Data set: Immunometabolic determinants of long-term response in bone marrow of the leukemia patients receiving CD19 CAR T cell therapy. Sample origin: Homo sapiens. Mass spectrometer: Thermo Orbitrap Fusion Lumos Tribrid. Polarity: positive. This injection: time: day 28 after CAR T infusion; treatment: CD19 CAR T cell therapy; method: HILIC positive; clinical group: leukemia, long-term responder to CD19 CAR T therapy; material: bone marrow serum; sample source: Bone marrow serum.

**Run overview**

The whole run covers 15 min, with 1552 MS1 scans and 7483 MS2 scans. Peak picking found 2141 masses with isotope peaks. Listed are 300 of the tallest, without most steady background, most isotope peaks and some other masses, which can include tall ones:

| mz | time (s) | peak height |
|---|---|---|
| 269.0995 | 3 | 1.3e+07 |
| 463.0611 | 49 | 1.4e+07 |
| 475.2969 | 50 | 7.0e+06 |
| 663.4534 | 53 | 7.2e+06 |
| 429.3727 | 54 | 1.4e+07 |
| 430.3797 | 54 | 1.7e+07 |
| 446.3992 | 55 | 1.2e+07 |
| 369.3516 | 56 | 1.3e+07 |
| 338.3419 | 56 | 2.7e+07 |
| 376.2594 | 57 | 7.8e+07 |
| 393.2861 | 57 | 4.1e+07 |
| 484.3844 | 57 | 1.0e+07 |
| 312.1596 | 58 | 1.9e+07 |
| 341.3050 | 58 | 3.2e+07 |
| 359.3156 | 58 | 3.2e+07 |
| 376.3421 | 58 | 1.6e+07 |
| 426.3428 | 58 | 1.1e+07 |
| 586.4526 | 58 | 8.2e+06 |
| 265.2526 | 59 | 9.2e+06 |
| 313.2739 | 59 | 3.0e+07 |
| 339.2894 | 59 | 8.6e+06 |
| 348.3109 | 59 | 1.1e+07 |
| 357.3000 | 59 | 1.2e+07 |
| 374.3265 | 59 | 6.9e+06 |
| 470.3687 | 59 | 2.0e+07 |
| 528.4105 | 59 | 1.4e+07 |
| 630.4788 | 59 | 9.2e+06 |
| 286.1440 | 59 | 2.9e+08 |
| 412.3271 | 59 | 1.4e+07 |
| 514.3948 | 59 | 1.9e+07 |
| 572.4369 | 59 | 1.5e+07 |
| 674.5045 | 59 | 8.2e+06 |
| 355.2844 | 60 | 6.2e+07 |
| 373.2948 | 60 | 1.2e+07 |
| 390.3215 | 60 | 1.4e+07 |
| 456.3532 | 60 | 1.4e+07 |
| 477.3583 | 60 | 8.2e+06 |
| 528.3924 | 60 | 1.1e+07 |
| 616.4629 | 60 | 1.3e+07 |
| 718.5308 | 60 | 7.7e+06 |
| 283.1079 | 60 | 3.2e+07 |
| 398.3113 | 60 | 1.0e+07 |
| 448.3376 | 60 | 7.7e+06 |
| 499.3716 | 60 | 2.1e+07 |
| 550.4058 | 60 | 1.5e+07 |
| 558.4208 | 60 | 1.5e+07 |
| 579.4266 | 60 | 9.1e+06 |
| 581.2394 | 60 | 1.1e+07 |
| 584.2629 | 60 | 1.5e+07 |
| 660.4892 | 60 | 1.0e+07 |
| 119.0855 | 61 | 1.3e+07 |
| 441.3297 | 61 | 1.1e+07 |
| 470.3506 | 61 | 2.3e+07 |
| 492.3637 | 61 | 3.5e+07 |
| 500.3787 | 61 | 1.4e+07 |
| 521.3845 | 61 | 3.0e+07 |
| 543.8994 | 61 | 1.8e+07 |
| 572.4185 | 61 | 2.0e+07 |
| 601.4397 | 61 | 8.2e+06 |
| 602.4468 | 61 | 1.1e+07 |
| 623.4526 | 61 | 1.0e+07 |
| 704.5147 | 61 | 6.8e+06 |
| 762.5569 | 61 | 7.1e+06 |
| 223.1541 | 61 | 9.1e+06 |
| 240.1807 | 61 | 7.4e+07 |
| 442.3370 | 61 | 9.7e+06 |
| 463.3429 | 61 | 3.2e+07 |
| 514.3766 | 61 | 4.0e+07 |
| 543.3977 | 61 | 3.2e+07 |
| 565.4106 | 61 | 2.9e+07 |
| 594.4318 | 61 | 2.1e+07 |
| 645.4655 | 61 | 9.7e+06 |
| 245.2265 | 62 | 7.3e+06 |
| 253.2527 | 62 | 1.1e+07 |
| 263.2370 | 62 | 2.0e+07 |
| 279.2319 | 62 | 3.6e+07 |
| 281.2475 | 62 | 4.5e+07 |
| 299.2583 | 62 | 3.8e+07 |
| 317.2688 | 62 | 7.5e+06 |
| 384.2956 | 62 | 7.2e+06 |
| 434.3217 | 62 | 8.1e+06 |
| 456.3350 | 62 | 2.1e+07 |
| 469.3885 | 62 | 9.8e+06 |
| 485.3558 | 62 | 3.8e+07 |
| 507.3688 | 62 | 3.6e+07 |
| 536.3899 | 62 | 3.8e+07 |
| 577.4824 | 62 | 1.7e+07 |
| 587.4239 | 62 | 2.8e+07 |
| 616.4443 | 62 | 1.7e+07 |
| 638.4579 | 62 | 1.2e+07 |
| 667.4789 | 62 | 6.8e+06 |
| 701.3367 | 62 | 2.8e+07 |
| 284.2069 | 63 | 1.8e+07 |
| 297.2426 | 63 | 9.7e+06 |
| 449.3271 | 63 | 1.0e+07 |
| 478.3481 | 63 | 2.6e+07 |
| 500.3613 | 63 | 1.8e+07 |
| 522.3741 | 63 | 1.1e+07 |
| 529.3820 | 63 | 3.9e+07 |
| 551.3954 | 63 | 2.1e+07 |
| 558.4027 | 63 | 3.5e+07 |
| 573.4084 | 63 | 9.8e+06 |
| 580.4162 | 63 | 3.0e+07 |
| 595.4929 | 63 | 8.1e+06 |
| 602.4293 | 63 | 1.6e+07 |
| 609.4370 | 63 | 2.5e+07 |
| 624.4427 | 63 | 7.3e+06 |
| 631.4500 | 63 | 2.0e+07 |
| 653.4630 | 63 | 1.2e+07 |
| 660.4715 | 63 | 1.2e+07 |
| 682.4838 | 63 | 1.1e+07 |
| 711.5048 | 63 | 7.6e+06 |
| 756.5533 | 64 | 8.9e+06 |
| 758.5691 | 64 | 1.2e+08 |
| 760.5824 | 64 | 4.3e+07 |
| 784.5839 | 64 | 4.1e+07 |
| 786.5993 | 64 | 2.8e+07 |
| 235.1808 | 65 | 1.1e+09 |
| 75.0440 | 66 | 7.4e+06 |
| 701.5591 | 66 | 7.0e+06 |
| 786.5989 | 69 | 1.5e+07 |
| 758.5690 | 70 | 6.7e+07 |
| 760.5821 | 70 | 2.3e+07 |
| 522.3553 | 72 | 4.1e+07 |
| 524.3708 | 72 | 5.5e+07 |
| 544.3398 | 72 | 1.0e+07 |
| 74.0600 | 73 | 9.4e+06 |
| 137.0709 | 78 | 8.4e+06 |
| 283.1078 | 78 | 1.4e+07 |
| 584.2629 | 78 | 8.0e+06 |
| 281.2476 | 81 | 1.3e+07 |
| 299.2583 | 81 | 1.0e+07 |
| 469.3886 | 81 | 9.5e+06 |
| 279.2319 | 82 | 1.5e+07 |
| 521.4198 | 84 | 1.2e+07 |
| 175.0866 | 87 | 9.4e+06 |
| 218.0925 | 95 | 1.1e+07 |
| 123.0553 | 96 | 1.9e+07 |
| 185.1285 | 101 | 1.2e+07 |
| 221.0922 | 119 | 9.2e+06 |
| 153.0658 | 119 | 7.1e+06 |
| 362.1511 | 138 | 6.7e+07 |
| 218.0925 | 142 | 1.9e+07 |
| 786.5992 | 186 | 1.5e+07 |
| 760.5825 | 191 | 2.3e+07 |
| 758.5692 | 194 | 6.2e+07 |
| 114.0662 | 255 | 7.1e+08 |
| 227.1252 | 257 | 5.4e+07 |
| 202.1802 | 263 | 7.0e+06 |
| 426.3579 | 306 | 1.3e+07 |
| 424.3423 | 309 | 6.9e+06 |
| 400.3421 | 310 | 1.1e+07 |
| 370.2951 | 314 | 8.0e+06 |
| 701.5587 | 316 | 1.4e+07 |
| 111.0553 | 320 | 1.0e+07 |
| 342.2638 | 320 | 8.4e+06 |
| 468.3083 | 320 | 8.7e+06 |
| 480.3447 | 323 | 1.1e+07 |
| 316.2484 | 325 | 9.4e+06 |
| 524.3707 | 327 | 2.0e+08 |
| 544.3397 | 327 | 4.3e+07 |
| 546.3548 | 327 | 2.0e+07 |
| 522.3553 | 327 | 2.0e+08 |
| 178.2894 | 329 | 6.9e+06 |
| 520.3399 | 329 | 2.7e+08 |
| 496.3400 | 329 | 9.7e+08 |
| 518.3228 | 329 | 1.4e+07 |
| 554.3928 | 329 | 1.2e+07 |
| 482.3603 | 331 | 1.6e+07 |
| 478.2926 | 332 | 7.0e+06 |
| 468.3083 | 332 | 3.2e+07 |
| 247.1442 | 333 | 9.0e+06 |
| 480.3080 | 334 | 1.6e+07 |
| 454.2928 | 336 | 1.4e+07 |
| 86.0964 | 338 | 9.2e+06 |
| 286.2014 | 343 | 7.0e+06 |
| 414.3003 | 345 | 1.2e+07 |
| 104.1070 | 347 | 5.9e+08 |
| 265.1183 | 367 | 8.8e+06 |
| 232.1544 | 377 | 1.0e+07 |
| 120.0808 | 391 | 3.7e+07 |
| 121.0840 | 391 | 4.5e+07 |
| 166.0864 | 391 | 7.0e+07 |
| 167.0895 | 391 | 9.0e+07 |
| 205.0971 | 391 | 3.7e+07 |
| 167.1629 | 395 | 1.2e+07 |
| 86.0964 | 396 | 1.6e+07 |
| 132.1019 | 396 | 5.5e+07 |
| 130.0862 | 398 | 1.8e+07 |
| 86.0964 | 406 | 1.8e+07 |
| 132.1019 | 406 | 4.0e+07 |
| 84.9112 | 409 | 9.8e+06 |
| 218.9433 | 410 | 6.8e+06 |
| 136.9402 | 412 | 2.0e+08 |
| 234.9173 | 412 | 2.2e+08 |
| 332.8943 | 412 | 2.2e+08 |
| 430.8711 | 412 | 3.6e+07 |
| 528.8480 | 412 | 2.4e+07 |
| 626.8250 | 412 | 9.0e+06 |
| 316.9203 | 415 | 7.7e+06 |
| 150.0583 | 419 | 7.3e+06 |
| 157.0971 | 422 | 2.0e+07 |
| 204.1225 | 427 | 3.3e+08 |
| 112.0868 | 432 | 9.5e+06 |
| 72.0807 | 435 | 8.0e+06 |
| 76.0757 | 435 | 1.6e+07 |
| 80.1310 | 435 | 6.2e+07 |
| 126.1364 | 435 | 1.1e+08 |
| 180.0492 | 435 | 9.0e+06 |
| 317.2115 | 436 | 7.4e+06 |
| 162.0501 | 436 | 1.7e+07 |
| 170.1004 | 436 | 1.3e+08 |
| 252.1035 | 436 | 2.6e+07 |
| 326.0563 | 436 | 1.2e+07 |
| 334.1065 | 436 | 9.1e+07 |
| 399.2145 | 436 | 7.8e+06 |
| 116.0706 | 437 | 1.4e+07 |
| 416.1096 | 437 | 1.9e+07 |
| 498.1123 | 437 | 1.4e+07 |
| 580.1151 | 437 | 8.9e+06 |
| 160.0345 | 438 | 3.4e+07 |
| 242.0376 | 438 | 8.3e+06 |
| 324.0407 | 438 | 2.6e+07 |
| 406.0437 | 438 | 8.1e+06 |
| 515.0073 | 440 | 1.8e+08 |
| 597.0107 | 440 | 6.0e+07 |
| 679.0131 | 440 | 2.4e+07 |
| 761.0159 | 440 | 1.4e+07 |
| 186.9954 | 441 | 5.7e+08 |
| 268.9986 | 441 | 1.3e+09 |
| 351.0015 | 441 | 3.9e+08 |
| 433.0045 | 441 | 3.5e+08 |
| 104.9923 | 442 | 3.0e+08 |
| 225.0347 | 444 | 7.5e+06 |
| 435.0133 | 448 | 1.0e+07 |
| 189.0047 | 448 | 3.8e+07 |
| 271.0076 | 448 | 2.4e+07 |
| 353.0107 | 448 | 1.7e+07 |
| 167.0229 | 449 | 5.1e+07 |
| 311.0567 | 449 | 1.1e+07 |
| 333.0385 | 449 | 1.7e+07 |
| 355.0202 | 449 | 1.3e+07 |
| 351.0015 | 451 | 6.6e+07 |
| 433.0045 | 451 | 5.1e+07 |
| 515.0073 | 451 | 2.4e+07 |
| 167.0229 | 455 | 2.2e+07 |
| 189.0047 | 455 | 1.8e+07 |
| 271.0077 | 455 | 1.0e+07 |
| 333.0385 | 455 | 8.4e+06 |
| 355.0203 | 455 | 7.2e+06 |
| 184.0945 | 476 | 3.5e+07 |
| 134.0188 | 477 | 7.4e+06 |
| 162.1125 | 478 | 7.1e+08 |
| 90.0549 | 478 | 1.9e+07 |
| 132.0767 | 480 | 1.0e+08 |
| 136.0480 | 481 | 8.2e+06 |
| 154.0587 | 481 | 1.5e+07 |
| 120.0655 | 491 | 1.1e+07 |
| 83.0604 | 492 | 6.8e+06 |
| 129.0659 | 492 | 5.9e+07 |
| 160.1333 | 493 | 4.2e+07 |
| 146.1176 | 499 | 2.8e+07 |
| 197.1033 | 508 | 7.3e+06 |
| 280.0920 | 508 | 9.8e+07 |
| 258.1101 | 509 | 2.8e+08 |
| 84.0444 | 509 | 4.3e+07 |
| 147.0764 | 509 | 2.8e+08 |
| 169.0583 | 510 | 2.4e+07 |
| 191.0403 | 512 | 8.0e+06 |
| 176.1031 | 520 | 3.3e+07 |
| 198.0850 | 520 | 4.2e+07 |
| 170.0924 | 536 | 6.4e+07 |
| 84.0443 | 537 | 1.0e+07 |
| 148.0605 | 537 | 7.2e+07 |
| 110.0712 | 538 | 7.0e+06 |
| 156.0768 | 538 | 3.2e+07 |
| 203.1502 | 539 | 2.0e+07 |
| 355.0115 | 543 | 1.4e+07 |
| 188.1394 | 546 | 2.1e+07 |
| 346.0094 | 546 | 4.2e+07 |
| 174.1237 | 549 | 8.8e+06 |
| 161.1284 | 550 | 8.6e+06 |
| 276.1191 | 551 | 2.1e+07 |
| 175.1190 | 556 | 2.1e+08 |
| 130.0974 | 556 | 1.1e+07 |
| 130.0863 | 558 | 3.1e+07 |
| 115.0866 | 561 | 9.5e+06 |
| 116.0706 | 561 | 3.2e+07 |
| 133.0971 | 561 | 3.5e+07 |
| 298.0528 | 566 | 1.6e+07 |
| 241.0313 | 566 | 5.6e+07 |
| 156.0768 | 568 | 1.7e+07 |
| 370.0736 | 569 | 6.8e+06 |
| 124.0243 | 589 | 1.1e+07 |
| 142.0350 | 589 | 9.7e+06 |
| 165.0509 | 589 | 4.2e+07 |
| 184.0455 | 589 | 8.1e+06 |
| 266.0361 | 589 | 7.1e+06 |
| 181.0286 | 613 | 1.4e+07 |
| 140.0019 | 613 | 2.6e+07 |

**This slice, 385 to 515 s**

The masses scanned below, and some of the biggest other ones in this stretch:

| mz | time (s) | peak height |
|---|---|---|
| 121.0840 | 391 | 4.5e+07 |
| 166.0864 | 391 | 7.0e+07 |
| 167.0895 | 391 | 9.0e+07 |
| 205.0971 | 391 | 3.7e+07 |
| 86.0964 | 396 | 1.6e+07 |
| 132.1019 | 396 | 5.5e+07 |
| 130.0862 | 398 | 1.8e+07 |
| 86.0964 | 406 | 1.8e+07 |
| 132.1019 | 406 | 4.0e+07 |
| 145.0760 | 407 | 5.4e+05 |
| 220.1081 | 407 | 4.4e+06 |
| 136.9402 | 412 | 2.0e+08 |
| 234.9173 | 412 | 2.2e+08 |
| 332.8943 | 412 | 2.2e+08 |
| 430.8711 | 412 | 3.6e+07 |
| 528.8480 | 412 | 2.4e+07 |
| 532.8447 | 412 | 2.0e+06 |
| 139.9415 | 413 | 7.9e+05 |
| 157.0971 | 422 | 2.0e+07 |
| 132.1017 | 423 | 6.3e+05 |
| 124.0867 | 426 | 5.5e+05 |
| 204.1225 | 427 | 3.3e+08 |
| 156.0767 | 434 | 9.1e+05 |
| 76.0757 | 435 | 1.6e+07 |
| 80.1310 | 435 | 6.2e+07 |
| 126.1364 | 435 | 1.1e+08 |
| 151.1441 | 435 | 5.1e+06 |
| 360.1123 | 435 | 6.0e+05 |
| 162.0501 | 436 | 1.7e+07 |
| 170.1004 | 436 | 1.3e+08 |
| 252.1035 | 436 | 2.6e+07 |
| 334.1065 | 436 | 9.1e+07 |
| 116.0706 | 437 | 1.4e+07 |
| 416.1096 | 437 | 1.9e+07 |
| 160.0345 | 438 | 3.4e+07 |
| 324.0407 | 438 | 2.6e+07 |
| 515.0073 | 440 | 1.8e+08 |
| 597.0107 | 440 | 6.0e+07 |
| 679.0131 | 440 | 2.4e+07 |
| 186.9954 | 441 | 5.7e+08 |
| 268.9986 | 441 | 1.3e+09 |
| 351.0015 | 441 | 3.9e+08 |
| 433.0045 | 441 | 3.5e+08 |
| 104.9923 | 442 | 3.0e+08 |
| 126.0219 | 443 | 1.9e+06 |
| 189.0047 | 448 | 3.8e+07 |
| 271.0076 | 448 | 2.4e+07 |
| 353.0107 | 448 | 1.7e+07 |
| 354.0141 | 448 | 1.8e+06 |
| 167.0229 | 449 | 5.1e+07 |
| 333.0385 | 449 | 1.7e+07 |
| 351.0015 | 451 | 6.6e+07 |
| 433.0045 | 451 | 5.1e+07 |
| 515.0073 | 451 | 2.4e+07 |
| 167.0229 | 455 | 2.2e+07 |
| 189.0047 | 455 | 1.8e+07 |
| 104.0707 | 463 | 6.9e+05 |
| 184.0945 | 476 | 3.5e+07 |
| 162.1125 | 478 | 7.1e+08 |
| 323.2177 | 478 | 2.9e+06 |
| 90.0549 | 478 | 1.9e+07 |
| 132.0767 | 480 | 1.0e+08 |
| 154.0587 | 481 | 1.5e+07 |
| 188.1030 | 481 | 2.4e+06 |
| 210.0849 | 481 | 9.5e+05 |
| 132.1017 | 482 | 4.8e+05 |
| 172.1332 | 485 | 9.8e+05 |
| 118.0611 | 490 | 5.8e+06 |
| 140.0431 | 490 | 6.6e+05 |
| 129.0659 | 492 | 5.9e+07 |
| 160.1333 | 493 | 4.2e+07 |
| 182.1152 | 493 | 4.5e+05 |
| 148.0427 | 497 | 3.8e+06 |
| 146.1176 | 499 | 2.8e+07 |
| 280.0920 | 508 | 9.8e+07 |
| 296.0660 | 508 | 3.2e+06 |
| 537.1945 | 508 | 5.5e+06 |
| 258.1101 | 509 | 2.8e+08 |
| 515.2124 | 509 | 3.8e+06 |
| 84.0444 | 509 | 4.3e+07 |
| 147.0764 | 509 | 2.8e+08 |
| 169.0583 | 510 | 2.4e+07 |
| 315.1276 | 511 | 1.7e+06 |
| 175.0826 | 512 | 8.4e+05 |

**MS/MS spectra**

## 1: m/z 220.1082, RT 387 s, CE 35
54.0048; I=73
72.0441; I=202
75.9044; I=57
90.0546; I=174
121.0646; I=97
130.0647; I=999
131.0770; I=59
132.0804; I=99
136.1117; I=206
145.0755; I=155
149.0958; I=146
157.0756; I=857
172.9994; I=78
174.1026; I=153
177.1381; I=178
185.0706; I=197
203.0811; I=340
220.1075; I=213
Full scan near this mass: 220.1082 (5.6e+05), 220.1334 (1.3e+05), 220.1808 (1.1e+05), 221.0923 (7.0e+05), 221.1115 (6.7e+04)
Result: C11H14N3O2+; most likely C11H13N3O2 as [M+H]+. No structure assigned.
Fragment ions:
220.1075: precursor
203.0811: C11H11N2O2+ loss of NH3
185.0706: C11H9N2O+ loss of H2O + NH3
174.1026: C10H12N3+ loss of CH2O2
157.0756: C10H9N2+ loss of CH5NO2
149.0958: C10H13O+ loss of CHN3O
145.0755: C9H9N2+ loss of C2H5NO2
136.1117: C9H14N+ loss of C2N2O2
132.0804: C9H10N+ loss of C2H4N2O2
130.0647: C9H8N+ loss of C2H6N2O2
121.0646: C8H9O+ loss of C3H5N3O
90.0546: C3H8NO2+
72.0441: C3H6NO+

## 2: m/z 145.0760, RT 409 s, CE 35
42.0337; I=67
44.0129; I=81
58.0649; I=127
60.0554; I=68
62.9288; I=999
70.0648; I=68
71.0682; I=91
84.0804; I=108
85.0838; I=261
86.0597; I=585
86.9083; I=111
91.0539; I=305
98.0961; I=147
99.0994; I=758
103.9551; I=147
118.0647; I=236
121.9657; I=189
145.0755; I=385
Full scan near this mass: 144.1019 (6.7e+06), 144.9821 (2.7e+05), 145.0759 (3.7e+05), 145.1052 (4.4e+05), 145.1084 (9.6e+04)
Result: The ion is C9H9N2+. Possibly formed in the source. Much of the strong signal is not assigned to this ion. The spectrum may be mixed.

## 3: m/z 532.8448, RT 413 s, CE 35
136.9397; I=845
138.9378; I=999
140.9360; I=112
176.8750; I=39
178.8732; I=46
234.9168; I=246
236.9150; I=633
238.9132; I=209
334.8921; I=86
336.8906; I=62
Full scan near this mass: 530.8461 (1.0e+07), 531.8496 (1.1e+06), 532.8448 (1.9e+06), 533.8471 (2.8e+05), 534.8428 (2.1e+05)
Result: Likely inorganic or metal-containing ion.

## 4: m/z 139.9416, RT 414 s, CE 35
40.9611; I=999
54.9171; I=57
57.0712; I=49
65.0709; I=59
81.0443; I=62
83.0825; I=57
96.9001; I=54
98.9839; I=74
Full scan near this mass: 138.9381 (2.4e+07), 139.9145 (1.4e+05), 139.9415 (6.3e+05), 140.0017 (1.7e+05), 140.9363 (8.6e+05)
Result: Likely inorganic or metal-containing ion.

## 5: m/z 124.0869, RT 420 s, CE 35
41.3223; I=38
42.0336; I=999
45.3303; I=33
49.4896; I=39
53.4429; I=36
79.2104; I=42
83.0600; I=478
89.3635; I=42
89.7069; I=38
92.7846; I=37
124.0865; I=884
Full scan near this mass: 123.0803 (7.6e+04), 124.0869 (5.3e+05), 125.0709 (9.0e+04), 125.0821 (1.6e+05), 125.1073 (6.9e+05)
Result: The ion is C6H10N3+.
Fragment ions:
124.0865: precursor
83.0600: C4H7N2+ loss of C2H3N
42.0336: C2H4N+ loss of C4H6N2

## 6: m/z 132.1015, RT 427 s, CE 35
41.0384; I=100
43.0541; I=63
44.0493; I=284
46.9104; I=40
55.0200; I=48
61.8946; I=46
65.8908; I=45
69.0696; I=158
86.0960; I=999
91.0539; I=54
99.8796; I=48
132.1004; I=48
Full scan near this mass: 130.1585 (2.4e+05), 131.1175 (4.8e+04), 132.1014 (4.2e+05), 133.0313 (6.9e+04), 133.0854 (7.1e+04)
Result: C6H13NO2, [M+H]+: Leucine or an isomer (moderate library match). C(N)(CC(C)C)C(=O)O The spectrum does not separate it from Norleucine (CCCCC(N)C(=O)O). Belongs to Organic acids and derivatives / Carboxylic acids and derivatives.
Fragment ions:
132.1004: precursor
86.0960: C5H12N+ loss of CH2O2
69.0696: C5H9+ loss of CH5NO2
44.0493: C2H6N+ loss of C4H8O2
43.0541: C3H7+ loss of C3H7NO2
41.0384: C3H5+ loss of C3H9NO2

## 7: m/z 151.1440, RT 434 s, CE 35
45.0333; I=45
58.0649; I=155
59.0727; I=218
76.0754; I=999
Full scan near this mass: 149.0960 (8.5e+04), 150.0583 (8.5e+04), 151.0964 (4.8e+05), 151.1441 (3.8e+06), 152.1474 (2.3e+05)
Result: The ion is C6H19N2O2+. Class: Organonitrogen compounds.
Fragment ions:
76.0754: C3H10NO+ loss of C3H9NO
58.0649: C3H8N+
45.0333: C2H5O+

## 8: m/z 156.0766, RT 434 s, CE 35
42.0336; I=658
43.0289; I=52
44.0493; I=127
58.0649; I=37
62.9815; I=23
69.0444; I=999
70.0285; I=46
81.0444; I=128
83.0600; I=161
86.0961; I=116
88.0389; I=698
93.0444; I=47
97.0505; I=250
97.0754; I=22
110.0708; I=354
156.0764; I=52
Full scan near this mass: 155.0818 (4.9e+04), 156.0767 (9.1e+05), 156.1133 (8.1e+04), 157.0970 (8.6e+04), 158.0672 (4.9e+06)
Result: [M+H]+ of C6H9N3O2. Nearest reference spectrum 3-(1-Pyrazolyl)-alanine, NC(Cn1cccn1)C(=O)O; the fit is partial, so an isomer is as likely. Class: Organic acids and derivatives > Carboxylic acids and derivatives.
Fragment ions:
156.0764: precursor
110.0708: C5H8N3+ loss of CH2O2
88.0389: C3H6NO2+ loss of C3H4N2
83.0600: C4H7N2+ loss of C2H3NO2
81.0444: C4H5N2+ loss of C2H5NO2
70.0285: C3H4NO+ loss of C3H6N2O
69.0444: C3H5N2+ loss of C3H5NO2

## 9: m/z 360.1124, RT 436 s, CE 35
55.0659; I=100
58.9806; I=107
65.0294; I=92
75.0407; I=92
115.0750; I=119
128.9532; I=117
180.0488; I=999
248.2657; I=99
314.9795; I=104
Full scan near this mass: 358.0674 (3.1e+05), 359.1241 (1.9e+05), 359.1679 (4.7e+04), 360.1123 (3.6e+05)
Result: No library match. No formula scored well. Precursor loses C6H12O6 to 180.0488. Low-mass fragments fit 115.0750 C6H11O2+.

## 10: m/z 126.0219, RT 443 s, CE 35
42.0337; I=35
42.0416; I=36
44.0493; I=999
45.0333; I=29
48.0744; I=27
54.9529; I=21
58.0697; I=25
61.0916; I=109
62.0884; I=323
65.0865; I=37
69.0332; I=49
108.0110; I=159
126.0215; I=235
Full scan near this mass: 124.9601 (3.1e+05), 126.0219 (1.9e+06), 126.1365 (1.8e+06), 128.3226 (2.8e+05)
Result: Best structure, with high confidence: Taurine, NCCS(=O)(=O)O (C2H7NO3S, [M+H]+). Class: Organic sulfonic acids and derivatives.
Candidates for C2H7NO3S [M+H]+, with the chance of each:
Taurine, NCCS(=O)(=O)O 0.96
something else 0.04
Fragment ions:
126.0215: precursor
108.0110: C2H6NO2S+ loss of H2O
44.0493: C2H6N+ loss of H2O3S

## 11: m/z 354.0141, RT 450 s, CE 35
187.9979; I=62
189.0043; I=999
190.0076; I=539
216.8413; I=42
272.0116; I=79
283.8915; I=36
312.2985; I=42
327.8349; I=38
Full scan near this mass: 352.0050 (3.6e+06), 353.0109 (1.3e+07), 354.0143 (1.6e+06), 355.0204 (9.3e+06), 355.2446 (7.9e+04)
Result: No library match. No formula scored well.

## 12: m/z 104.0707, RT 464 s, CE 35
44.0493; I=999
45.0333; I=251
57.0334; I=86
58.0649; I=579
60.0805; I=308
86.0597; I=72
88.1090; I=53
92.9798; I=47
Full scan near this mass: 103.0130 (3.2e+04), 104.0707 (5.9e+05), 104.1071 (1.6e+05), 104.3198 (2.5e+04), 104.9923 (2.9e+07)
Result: C4H10NO2+; most likely C4H9NO2 as [M+H]+. No structure assigned.
Candidates, with the chance of each:
3-aminoisobutanoic acid, CC(CN)C(=O)O as [M+H]+ 0.10
carboxy(trimethyl)azanium, C[N+](C)(C)C(=O)O as [M]+ 0.06
gamma-Aminobutyric acid, NCCCC(=O)O as [M+H]+ 0.04
something else 0.80
Fragment ions:
86.0597: C4H8NO+ loss of H2O
60.0805: C3H10N+ loss of CO2
58.0649: C3H8N+ loss of CH2O2
57.0334: C3H5O+ loss of CH5NO
45.0333: C2H5O+ loss of C2H5NO
44.0493: C2H6N+ loss of C2H4O2

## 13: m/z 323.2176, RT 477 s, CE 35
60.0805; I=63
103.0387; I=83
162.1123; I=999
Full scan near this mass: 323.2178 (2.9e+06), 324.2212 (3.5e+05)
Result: The ion is C14H31N2O6+.
Fragment ions:
162.1123: C7H16NO3+
103.0387: C4H7O3+
60.0805: C3H10N+

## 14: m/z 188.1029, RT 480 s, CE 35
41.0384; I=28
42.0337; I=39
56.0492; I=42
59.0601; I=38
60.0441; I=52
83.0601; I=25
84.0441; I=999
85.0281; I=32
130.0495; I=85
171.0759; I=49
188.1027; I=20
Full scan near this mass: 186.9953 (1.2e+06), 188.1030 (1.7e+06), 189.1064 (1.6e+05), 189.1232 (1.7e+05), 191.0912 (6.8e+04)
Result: C7H14N3O3+; most likely C7H13N3O3 as [M+H]+. No structure assigned. Class: Carboxylic acids and derivatives.
Candidates for C7H13N3O3 [M+H]+, with the chance of each:
CC(=N)NC(=O)CCC(N)C(=O)O (in silico) 0.16
5-amino-2-(1-aminoethylideneamino)-5-oxopentanoic acid, CC(N)=NC(CCC(N)=O)C(=O)O 0.06
N-acetyl-2-aminopentanediamide, CC(=O)NC(=O)C(N)CCC(N)=O 0.05
CC(=O)NC(CCC(=N)N)C(=O)O (in silico) 0.04
something else 0.69
Fragment ions:
188.1027: precursor
171.0759: C7H11N2O3+ loss of NH3
130.0495: C5H8NO3+ loss of C2H6N2
84.0441: C4H6NO+
60.0441: C2H6NO+
56.0492: C3H6N+

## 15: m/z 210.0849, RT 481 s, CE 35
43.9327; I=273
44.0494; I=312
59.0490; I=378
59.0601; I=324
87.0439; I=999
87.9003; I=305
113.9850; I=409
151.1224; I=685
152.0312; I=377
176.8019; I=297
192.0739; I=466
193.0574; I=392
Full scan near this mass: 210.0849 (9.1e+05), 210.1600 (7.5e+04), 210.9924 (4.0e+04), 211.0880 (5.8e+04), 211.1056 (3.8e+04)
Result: Elutes with scan 14, and the two masses fit one molecule, C7H13N3O3, as [M+H]+ there and [M+Na]+ here. That would make the ion C7H13N3NaO3+.
Fragment ions:
193.0574: C7H10N2NaO3+ loss of NH3
192.0739: C7H11N3NaO2+ loss of H2O
152.0312: C5H7NNaO3+ loss of C2H6N2
87.0439: C4H7O2+
59.0601: C2H7N2+
59.0490: C3H7O+
44.0494: C2H6N+

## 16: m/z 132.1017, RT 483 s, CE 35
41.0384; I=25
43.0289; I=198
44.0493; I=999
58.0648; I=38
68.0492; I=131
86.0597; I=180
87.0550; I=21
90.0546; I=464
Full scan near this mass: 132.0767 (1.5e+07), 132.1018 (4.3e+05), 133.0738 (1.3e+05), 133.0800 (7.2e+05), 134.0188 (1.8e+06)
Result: C6H14NO2+; most likely C6H13NO2 as [M+H]+. No structure assigned. Class: Carboxylic acids and derivatives.
Candidates for C6H13NO2 [M+H]+, with the chance of each:
2-(propan-2-ylamino)propanoic acid, CC(C)NC(C)C(=O)O 0.17
Leucine, CC(C)CC(N)C(=O)O 0.04
something else 0.79
Fragment ions:
90.0546: C3H8NO2+ loss of C3H6
86.0597: C4H8NO+ loss of C2H6O
68.0492: C4H6N+
44.0493: C2H6N+ loss of C4H8O2

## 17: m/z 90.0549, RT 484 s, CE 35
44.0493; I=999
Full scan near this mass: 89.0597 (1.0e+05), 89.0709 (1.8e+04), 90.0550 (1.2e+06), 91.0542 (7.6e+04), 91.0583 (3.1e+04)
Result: The ion is C3H8NO2+. Possibly formed in the source.
Fragment ions:
44.0493: C2H6N+ loss of CH2O2

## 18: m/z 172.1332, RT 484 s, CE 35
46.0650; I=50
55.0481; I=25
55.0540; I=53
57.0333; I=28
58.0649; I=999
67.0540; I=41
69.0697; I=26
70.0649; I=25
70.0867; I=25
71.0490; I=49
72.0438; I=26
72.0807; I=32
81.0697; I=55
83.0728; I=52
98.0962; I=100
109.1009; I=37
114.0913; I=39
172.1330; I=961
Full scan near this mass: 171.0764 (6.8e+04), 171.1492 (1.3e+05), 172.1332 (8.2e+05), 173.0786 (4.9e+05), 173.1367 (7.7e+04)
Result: The ion is C9H18NO2+.
Fragment ions:
172.1330: precursor
98.0962: C6H12N+ loss of C3H6O2
81.0697: C6H9+ loss of C3H9NO2
71.0490: C4H7O+
67.0540: C5H7+
58.0649: C3H8N+
55.0540: C4H7+
46.0650: C2H8N+

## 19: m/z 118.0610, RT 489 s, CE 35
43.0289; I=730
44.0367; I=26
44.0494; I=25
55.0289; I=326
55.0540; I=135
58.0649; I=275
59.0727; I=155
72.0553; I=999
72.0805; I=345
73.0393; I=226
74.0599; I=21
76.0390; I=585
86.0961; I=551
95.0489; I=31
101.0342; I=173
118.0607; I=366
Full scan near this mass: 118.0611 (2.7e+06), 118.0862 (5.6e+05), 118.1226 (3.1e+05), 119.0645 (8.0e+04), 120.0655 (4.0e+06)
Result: C3H8N3O2+; most likely C3H7N3O2 as [M+H]+. No structure assigned. Class: Carboxylic acids and derivatives.
Fragment ions:
118.0607: precursor
101.0342: C3H5N2O2+ loss of NH3
76.0390: C2H6NO2+ loss of CH2N2
73.0393: C2H5N2O+ loss of CH3NO
55.0289: C2H3N2+ loss of CH5NO2

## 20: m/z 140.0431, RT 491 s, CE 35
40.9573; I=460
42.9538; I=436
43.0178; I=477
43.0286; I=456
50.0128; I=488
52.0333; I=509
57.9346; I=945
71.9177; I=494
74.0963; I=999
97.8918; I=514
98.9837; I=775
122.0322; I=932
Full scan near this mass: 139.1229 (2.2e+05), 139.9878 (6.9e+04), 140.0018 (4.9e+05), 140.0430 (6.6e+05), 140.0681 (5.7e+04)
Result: Comes out with scan 19, and the two masses fit one molecule, C3H7N3O2, as [M+H]+ there and [M+Na]+ here. That would make the ion C3H7N3NaO2+.

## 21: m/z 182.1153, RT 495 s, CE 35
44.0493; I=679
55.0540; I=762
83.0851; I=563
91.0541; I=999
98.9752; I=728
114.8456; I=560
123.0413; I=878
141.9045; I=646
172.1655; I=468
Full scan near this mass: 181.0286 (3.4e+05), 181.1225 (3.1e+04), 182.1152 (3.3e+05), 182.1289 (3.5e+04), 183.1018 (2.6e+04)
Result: The ion is C8H17NNaO2+. This ion alone may not settle the call.
Fragment ions:
123.0413: C5H8NaO2+ loss of C3H9N
91.0541: C7H7+
83.0851: C6H11+ loss of C2H6NNaO2
55.0540: C4H7+
44.0493: C2H6N+

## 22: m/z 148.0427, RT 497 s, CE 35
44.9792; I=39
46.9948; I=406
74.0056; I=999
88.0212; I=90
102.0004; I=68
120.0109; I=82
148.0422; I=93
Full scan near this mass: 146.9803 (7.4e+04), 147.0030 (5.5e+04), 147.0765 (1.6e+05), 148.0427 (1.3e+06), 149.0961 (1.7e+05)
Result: The ion is C5H10NO2S+. Class: Carboxylic acids and derivatives.
Fragment ions:
148.0422: precursor
120.0109: C3H6NO2S+ loss of C2H4
102.0004: C3H4NOS+ loss of C2H6O
88.0212: C3H6NS+ loss of C2H4O2
74.0056: C2H4NS+ loss of C3H6O2
46.9948: CH3S+

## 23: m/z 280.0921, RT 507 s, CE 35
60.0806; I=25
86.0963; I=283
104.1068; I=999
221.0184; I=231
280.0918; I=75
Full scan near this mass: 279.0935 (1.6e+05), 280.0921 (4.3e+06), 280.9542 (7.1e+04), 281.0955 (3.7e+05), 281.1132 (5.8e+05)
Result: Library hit: Glycero-3-phosphocholine; C8H20NO6P; [M+Na]+; C[N+](C)(C)CCOP(=O)([O-])OCC(O)CO. Regioisomers cannot be ruled out by MS2. Class: Glycerophospholipids.
Fragment ions:
280.0918: precursor
221.0184: C5H11NaO6P+ (piece *CCOP(=O)([O-])OCC(O)CO)
104.1068: C5H14NO+ choline
86.0963: C5H12N+
60.0806: C3H10N+ protonated trimethylamine

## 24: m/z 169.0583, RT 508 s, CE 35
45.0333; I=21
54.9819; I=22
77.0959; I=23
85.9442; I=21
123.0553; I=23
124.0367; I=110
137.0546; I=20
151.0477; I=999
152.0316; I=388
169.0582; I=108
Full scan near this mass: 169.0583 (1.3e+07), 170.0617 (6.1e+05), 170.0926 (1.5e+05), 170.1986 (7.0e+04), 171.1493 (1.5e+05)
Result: [M+Na]+ of C5H10N2O3, probably Glutamine, NC(=O)CCC(N)C(=O)O. Class: Carboxylic acids and derivatives.
Candidates for C5H10N2O3 [M+Na]+, with the chance of each:
Glutamine, NC(=O)CCC(N)C(=O)O 0.81
something else 0.19
Fragment ions:
169.0582: precursor
152.0316: C5H7NNaO3+ loss of NH3
151.0477: C5H8N2NaO2+ loss of H2O
124.0367: C4H7NNaO2+ loss of CH3NO

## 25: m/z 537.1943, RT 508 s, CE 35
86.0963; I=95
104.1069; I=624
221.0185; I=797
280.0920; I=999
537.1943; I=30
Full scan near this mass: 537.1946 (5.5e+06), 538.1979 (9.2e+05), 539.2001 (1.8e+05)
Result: Appears at about the same time as scan 23, and the two masses fit one molecule, C8H20NO6P, as [M+Na]+ there and [2M+Na]+ here. So this ion is probably C16H40N2NaO12P2+.
Fragment ions:
537.1943: precursor
280.0920: C8H20NNaO6P+
104.1069: C5H14NO+
86.0963: C5H12N+

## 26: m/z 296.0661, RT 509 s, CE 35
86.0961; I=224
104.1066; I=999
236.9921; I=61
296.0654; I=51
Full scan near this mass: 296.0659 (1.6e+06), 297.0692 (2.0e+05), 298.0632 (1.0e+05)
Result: Elutes with scan 23, and the two masses fit one molecule, C8H20NO6P, as [M+Na]+ there and [M+K]+ here. Best structure, with high confidence: Glycero-3-phosphocholine, C[N+](C)(C)CCOP(=O)([O-])OCC(O)CO (C8H20NO6P, [M+K]+). Class: Glycerophospholipids.
Candidates for C8H20NO6P [M+K]+, with the chance of each:
Glycero-3-phosphocholine, C[N+](C)(C)CCOP(=O)([O-])OCC(O)CO 0.95
something else 0.05
Fragment ions:
296.0654: precursor
236.9921: C5H11KO6P+ (piece *CCOP(=O)([O-])OCC(O)CO)
104.1066: C5H14NO+ choline
86.0961: C5H12N+

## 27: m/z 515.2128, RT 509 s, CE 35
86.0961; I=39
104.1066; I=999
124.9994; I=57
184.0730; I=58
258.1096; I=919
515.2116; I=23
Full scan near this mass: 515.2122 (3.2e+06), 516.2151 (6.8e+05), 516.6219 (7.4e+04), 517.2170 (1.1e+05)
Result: Comes out with scan 23, and together they fit one molecule, C8H20NO6P, as [M+Na]+ there and [2M+H]+ here. The ion is then C16H41N2O12P2+.
Fragment ions:
515.2116: precursor
258.1096: C8H21NO6P+
184.0730: C5H15NO4P+
124.9994: C2H6O4P+
104.1066: C5H14NO+

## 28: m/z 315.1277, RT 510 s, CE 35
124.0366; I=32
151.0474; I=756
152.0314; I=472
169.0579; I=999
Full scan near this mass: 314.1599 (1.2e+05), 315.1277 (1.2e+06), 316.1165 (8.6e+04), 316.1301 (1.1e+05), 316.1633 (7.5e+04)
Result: Comes out with scan 24, and the two masses fit one molecule, C5H10N2O3, as [M+Na]+ there and [2M+Na]+ here. That would make the ion C10H20N4NaO6+.
Fragment ions:
169.0579: C5H10N2NaO3+
152.0314: C5H7NNaO3+
151.0474: C5H8N2NaO2+

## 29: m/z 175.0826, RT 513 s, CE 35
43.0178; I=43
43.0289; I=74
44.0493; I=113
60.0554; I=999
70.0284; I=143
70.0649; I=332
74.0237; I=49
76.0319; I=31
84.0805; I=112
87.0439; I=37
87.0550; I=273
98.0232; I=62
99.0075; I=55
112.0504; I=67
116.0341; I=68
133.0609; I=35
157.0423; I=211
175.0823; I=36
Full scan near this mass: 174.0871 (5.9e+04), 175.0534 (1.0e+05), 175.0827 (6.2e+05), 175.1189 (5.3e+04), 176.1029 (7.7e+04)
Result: C5H11N4O3+; most likely C5H10N4O3 as [M+H]+. No structure assigned. Class: Carboxylic acids and derivatives.
Candidates for C5H10N4O3 [M+H]+, with the chance of each:
N=C(N)NC(CC(N)=O)C(=O)O (in silico) 0.14
N=C(N)NC(=O)CC(N)C(=O)O (in silico) 0.08
something else 0.78
Fragment ions:
175.0823: precursor
116.0341: C4H6NO3+ loss of CH5N3
112.0504: C4H6N3O+ loss of CH5NO2
98.0232: C4H4NO2+ loss of CH7N3O
87.0550: C3H7N2O+ loss of C2H4N2O2
74.0237: C2H4NO2+
70.0649: C4H8N+
70.0284: C3H4NO+
44.0493: C2H6N+
43.0178: C2H3O+

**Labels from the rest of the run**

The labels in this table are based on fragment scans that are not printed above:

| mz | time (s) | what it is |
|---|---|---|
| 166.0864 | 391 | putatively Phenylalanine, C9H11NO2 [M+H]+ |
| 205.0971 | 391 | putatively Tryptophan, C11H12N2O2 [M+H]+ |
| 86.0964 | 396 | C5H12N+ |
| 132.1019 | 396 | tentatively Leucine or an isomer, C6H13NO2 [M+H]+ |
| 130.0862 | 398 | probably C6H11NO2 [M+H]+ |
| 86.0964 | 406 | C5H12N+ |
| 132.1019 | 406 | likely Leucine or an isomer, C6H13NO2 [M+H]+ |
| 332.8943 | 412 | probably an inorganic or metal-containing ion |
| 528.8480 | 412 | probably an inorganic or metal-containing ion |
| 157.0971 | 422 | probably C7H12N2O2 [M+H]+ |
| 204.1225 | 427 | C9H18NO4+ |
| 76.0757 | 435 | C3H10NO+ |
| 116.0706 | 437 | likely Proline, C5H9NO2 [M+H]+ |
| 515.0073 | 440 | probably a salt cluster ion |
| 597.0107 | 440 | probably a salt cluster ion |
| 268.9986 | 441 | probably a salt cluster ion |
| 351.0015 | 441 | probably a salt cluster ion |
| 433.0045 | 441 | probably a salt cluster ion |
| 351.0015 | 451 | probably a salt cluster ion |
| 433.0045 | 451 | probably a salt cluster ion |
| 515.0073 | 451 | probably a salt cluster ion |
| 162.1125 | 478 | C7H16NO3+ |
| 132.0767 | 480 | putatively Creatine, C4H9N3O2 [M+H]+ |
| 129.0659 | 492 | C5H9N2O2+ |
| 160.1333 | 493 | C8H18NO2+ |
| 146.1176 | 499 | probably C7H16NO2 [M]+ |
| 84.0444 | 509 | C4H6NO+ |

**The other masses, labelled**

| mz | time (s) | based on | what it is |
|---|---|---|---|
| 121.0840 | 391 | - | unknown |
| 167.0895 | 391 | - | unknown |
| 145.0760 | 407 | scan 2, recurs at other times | probably C9H9N2+ (the spectrum may be mixed) (perhaps background, or a peak's tail) |
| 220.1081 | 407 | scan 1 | probably C11H13N3O2 [M+H]+ |
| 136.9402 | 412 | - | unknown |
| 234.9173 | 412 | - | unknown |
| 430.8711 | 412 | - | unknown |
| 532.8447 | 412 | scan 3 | probably an inorganic or metal-containing ion |
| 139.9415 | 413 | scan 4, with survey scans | probably an isotope peak of 136.9402 |
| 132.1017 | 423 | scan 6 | tentatively Leucine or an isomer, C6H13NO2 [M+H]+ |
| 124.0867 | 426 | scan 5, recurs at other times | C6H10N3+ (perhaps background, or a peak's tail) |
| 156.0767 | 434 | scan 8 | tentatively 3-(1-Pyrazolyl)-alanine or an isomer, C6H9N3O2 [M+H]+ |
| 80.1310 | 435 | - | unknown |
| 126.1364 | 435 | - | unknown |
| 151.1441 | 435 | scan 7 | C6H19N2O2+ |
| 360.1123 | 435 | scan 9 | unknown |
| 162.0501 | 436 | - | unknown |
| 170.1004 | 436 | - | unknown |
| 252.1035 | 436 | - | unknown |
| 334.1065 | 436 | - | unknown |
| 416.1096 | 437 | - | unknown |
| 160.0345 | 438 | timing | probably [M+2Na-H]+ of the molecule that gives 116.0706 (likely Proline) |
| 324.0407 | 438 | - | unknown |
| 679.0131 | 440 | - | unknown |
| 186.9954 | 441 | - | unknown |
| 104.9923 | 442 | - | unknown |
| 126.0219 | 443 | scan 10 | Taurine, C2H7NO3S [M+H]+ |
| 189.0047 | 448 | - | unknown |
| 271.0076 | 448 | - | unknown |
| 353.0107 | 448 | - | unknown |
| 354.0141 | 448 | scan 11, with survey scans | probably an isotope peak of 353.0107 |
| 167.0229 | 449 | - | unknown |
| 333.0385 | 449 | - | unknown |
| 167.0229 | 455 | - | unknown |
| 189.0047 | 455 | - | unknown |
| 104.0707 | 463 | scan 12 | probably C4H9NO2 [M+H]+ |
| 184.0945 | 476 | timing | probably [M+Na]+ of the molecule that gives 162.1125 (C7H15NO3) |
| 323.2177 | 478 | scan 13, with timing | probably [2M+H]+ of the molecule that gives 162.1125 (C7H15NO3) |
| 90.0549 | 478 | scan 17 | probably C3H8NO2+ |
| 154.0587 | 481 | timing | probably [M+Na]+ of the molecule that gives 132.0767 (putatively Creatine) |
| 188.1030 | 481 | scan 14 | probably C7H13N3O3 [M+H]+ |
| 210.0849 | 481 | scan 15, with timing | probably [M+Na]+ of the molecule that gives 188.1030 (C7H13N3O3) |
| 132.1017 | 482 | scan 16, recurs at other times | probably C6H13NO2 [M+H]+ (perhaps background, or a peak's tail) |
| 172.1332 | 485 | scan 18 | C9H18NO2+ |
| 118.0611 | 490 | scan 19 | probably C3H7N3O2 [M+H]+ |
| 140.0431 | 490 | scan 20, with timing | probably [M+Na]+ of the molecule that gives 118.0611 (C3H7N3O2) |
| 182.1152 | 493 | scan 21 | probably C8H17NNaO2+ |
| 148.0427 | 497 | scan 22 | C5H10NO2S+ |
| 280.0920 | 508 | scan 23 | putatively Glycero-3-phosphocholine, C8H20NO6P [M+Na]+ |
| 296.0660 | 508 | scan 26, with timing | probably [M+K]+ of the molecule that gives 280.0920 (putatively Glycero-3-phosphocholine) |
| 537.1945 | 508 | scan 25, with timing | probably [2M+Na]+ of the molecule that gives 280.0920 (putatively Glycero-3-phosphocholine) |
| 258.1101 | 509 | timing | probably [M+H]+ of the molecule that gives 280.0920 (putatively Glycero-3-phosphocholine) |
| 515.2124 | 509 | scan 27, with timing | probably [2M+H]+ of the molecule that gives 280.0920 (putatively Glycero-3-phosphocholine) |
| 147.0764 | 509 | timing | probably [M+H]+ of the molecule that gives 169.0583 (likely Glutamine) |
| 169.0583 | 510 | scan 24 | likely Glutamine, C5H10N2O3 [M+Na]+ |
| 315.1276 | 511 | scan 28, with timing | probably [2M+Na]+ of the molecule that gives 169.0583 (likely Glutamine) |
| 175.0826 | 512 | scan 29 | probably C5H10N4O3 [M+H]+ |

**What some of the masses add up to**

- At 437 s, 2 masses probably come from one molecule, likely Proline (C5H9NO2): 116.0706 [M+H]+ and 160.0345 [M+2Na-H]+.
- At 478 s, 3 masses probably come from one molecule, C7H15NO3: 162.1125 [M+H]+, 184.0945 [M+Na]+ and 323.2177 [2M+H]+.
- At 480 s, 2 masses probably come from one molecule, putatively Creatine (C4H9N3O2): 132.0767 [M+H]+ and 154.0587 [M+Na]+.
- At 481 s, 2 masses probably come from one molecule, C7H13N3O3: 188.1030 [M+H]+ and 210.0849 [M+Na]+.
- At 490 s, 2 masses probably come from one molecule, C3H7N3O2: 118.0611 [M+H]+ and 140.0431 [M+Na]+.
- At 508 s, 5 masses probably come from one molecule, putatively Glycero-3-phosphocholine (C8H20NO6P): 280.0920 [M+Na]+, 258.1101 [M+H]+, 296.0660 [M+K]+, 515.2124 [2M+H]+ and 537.1945 [2M+Na]+.
- At 510 s, 3 masses probably come from one molecule, likely Glutamine (C5H10N2O3): 169.0583 [M+Na]+, 147.0764 [M+H]+ and 315.1276 [2M+Na]+.